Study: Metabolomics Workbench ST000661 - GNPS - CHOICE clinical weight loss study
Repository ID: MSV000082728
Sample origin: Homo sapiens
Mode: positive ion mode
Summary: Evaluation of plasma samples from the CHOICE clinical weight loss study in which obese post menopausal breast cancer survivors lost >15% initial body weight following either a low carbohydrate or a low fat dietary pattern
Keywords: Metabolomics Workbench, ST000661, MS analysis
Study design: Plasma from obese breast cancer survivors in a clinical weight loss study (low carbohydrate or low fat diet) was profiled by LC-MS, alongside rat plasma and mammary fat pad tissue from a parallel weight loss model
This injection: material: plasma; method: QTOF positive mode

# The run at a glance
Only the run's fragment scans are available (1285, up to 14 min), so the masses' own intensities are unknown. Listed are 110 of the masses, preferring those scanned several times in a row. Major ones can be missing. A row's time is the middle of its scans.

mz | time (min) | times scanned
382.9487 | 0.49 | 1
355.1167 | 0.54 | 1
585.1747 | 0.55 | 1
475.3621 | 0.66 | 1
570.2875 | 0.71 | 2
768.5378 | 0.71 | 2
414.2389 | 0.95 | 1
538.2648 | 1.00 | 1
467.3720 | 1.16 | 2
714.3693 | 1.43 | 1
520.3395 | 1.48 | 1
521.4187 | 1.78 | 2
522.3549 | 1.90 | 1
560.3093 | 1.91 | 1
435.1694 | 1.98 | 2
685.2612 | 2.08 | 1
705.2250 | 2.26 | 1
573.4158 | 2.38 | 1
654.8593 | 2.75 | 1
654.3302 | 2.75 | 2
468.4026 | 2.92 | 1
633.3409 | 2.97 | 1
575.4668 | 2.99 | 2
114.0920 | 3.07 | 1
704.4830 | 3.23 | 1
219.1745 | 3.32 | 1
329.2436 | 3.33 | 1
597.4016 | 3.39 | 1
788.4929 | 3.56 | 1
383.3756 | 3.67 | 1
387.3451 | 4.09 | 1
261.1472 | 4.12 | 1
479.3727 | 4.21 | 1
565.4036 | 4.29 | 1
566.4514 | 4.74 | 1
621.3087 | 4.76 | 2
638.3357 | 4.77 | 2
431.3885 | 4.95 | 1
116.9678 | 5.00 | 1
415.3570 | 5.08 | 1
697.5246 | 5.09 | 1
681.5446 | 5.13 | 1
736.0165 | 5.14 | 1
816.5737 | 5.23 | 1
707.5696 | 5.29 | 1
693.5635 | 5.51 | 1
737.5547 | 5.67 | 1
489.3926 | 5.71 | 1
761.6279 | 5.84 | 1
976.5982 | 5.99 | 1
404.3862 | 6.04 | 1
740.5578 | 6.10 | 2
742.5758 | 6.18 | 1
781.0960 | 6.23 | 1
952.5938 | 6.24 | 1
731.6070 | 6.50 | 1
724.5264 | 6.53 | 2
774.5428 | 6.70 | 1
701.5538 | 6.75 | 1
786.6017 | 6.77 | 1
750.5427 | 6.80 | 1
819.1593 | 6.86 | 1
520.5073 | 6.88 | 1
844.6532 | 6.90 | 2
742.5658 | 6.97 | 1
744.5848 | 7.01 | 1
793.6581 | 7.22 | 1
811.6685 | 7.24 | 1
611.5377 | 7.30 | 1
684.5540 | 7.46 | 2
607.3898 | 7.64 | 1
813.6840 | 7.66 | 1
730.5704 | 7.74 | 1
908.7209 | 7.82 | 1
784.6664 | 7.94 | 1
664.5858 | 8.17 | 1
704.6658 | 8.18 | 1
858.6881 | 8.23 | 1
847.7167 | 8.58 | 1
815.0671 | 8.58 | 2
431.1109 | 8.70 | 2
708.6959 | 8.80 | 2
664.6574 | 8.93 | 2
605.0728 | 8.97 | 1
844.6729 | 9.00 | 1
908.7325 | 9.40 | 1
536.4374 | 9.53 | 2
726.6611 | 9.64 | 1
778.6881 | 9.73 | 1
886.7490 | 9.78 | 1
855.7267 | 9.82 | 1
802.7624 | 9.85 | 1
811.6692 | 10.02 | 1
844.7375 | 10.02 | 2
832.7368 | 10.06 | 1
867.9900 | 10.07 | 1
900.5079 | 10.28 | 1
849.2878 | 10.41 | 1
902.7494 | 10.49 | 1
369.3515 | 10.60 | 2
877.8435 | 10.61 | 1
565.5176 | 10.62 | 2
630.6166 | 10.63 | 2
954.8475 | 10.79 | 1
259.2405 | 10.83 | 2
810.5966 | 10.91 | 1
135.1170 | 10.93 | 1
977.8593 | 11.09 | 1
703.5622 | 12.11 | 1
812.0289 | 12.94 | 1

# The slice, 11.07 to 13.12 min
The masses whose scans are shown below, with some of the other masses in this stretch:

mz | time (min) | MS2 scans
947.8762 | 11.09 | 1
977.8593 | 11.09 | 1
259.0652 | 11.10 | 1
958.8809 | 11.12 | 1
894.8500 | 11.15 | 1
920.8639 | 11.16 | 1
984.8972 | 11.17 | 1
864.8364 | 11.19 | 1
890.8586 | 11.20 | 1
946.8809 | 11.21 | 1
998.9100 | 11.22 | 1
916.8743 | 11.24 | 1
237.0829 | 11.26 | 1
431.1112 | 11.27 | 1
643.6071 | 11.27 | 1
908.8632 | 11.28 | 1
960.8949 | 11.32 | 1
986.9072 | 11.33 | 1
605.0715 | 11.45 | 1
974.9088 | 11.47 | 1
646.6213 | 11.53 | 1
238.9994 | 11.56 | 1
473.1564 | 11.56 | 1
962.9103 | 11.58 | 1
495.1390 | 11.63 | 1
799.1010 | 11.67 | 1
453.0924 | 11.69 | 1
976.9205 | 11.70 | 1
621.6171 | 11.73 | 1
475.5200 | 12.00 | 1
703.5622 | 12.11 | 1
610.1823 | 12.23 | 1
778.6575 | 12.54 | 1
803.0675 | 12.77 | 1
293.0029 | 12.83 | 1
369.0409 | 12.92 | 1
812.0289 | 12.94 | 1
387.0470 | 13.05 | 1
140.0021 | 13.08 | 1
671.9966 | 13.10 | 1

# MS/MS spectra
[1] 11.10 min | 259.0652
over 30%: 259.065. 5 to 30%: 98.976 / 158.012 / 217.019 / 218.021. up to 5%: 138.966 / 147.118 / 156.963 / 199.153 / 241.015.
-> Reads as iron adduct ion (FeC13H17NO+). Estimated probability 0.67.

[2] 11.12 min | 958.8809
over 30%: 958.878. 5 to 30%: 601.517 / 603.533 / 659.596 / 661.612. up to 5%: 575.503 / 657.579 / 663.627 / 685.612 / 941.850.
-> triacylglycerol; TG 58:3; C61H112O6; [M+NH4]+.
Assigned peaks:
- 958.878 C61H116NO6+ precursor
- 941.850 C61H113O6+ (NH3 lost)
- 685.612 C45H81O4+
- 663.627 C43H83O4+
- 661.612 C43H81O4+
- 659.596 C43H79O4+
- 657.579 C43H77O4+
- 603.533 C39H71O4+
- 601.517 C39H69O4+
- 575.503 C37H67O4+

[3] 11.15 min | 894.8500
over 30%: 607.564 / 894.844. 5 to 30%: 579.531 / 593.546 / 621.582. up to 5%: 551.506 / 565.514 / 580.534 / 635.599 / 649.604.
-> [M+NH4]+ of TG 53:0, C56H108O6 (rule-based lipid annotation).
Assigned peaks:
- 894.844 C56H112NO6+ precursor
- 635.599 C41H79O4+
- 621.582 C40H77O4+
- 607.564 C39H75O4+
- 551.506 C35H67O4+

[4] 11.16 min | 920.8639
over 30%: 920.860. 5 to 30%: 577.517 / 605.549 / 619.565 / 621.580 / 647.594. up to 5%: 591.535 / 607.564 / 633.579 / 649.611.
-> Level 3: TG 55:1 | C58H110O6 | [M+NH4]+.
Assigned peaks:
- 920.860 C58H114NO6+ precursor
- 649.611 C42H81O4+
- 621.580 C40H77O4+
- 619.565 C40H75O4+
- 607.564 C39H75O4+
- 605.549 C39H73O4+
- 591.535 C38H71O4+
- 577.517 C37H69O4+

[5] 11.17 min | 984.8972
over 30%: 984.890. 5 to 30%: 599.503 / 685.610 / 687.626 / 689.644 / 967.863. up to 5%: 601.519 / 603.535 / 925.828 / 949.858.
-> Lipid: TG 60:4 (C63H114O6, [M+NH4]+). Only the total of carbons and double bonds is known.
Assigned peaks:
- 984.890 C63H118NO6+ precursor
- 949.858 C63H113O5+ (H2O + NH3 lost)
- 925.828 C60H109O6+ (C3H9N lost)
- 689.644 C45H85O4+
- 603.535 C39H71O4+
- 601.519 C39H69O4+
- 599.503 C39H67O4+

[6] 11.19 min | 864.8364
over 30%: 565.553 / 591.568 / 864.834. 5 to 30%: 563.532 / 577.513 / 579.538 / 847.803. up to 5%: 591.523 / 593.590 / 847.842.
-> The ion is C55H110NO5+. This scan alone may not settle the call.

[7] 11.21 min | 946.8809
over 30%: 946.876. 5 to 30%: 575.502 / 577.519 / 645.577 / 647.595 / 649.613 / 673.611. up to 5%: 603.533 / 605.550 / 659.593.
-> Lipid: TG 57:2 (C60H112O6, [M+NH4]+).
Assigned peaks:
- 946.876 C60H116NO6+ precursor
- 673.611 C44H81O4+
- 649.613 C42H81O4+
- 647.595 C42H79O4+
- 605.550 C39H73O4+
- 603.533 C39H71O4+
- 577.519 C37H69O4+
- 575.502 C37H67O4+

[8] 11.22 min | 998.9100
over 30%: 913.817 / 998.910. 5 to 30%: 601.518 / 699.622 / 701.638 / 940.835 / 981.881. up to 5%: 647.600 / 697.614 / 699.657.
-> The ion is C64H120NO6+. This scan alone may not settle the call.

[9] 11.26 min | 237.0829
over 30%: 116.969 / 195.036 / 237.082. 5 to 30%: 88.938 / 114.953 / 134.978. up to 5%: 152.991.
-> Reads as inorganic or metal-containing ion. Estimated probability 0.93.

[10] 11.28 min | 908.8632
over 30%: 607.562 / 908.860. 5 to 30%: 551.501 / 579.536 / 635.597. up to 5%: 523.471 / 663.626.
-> [M+NH4]+ of TG 54:0, C57H110O6 (rule-based lipid annotation).
Assigned peaks:
- 908.860 C57H114NO6+ precursor
- 635.597 C41H79O4+
- 579.536 C37H71O4+
- 551.501 C35H67O4+

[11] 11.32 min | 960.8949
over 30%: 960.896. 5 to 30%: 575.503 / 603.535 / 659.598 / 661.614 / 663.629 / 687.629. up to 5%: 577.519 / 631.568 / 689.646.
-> Lipid: TG 58:2 (C61H114O6, [M+NH4]+).
Assigned peaks:
- 960.896 C61H118NO6+ precursor
- 689.646 C45H85O4+
- 687.629 C45H83O4+
- 663.629 C43H83O4+
- 661.614 C43H81O4+
- 659.598 C43H79O4+
- 631.568 C41H75O4+
- 603.535 C39H71O4+
- 577.519 C37H69O4+
- 575.503 C37H67O4+

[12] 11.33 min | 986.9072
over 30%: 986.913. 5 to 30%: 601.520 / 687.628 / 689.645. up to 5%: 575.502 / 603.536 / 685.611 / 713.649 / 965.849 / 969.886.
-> triacylglycerol; TG 60:3; C63H116O6; [M+NH4]+. Sum composition; the individual chains are not resolved.
Assigned peaks:
- 986.913 C63H120NO6+ precursor
- 969.886 C63H117O6+ (NH3 lost)
- 689.645 C45H85O4+
- 687.628 C45H83O4+
- 685.611 C45H81O4+
- 603.536 C39H71O4+
- 601.520 C39H69O4+
- 575.502 C37H67O4+

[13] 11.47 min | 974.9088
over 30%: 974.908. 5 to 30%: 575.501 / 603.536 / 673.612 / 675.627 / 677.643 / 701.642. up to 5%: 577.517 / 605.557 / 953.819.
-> Lipid: TG 59:2 (C62H116O6, [M+NH4]+).
Assigned peaks:
- 974.908 C62H120NO6+ precursor
- 701.642 C46H85O4+
- 677.643 C44H85O4+
- 675.627 C44H83O4+
- 673.612 C44H81O4+
- 603.536 C39H71O4+
- 577.517 C37H69O4+
- 575.501 C37H67O4+

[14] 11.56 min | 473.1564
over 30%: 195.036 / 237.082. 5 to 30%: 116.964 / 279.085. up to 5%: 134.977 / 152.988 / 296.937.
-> Possibly a dimer of the ion at 237.082. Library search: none. No formula scored well.

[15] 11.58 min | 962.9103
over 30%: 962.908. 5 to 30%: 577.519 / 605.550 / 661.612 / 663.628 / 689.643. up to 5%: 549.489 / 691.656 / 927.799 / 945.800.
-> Lipid: TG 58:1 (C61H116O6, [M+NH4]+).
Assigned peaks:
- 962.908 C61H120NO6+ precursor
- 689.643 C45H85O4+
- 663.628 C43H83O4+
- 661.612 C43H81O4+
- 605.550 C39H73O4+
- 577.519 C37H69O4+
- 549.489 C35H65O4+

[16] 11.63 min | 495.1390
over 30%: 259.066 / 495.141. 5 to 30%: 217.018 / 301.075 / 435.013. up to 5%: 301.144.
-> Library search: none. Candidate ion formulas, none certain: C21H29NaO10P+, score 0.16.

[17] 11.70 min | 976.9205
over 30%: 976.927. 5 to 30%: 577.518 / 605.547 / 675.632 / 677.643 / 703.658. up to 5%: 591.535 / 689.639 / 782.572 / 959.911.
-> [M+NH4]+ of TG 59:1, C62H118O6 (rule-based lipid annotation).
Assigned peaks:
- 976.927 C62H122NO6+ precursor
- 703.658 C46H87O4+
- 677.643 C44H85O4+
- 675.632 C44H83O4+
- 591.535 C38H71O4+
- 577.518 C37H69O4+

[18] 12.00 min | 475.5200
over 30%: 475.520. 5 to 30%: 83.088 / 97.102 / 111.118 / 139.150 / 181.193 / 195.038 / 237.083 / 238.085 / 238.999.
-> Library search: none. No formula scored well. By mass alone: 97.102 C7H13+.

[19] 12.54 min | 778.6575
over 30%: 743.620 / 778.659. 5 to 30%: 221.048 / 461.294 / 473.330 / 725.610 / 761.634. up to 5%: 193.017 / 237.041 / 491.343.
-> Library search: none. No formula scored well. Precursor loses NH3 to 761.634, H2O + NH3 to 743.620.

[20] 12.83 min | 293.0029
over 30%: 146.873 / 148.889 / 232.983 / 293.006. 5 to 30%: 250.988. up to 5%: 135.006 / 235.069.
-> Reads as inorganic or metal-containing ion. Estimated probability 0.80.

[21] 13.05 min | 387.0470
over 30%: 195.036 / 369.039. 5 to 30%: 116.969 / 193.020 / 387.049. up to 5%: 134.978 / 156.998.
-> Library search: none. No formula scored well.

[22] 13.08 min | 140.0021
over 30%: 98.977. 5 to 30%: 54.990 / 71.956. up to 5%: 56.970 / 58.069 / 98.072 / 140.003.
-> Reads as inorganic or metal-containing ion. Estimated probability 0.80.

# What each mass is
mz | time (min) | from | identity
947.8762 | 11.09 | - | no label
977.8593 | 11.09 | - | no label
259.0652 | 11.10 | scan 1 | probably an iron adduct ion
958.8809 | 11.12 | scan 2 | TG 58:3, C61H112O6 [M+NH4]+
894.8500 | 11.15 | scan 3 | TG 53:0, C56H108O6 [M+NH4]+
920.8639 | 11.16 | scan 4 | TG 55:1, C58H110O6 [M+NH4]+
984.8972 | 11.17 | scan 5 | TG 60:4, C63H114O6 [M+NH4]+
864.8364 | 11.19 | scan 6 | probably C55H110NO5+
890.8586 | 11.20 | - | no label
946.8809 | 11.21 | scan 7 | TG 57:2, C60H112O6 [M+NH4]+
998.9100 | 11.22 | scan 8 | probably C64H120NO6+
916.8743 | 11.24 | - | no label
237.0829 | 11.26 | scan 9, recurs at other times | probably an inorganic or metal-containing ion (perhaps background, or a peak's tail)
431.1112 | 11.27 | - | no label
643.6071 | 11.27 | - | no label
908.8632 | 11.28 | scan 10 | TG 54:0, C57H110O6 [M+NH4]+
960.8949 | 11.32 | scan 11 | TG 58:2, C61H114O6 [M+NH4]+
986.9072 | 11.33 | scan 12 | TG 60:3, C63H116O6 [M+NH4]+
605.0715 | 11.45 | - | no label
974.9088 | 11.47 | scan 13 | TG 59:2, C62H116O6 [M+NH4]+
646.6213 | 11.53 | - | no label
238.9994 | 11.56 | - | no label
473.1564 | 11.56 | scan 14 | no label
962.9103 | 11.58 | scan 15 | TG 58:1, C61H116O6 [M+NH4]+
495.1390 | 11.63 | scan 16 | no label
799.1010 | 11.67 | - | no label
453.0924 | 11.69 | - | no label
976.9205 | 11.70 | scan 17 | TG 59:1, C62H118O6 [M+NH4]+
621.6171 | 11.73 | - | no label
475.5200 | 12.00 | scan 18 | no label
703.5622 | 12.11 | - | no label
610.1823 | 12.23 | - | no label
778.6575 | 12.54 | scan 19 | no label
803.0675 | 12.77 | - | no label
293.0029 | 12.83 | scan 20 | probably an inorganic or metal-containing ion
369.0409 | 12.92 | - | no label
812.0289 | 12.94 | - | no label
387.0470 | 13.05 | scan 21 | no label
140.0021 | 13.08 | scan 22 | probably an inorganic or metal-containing ion
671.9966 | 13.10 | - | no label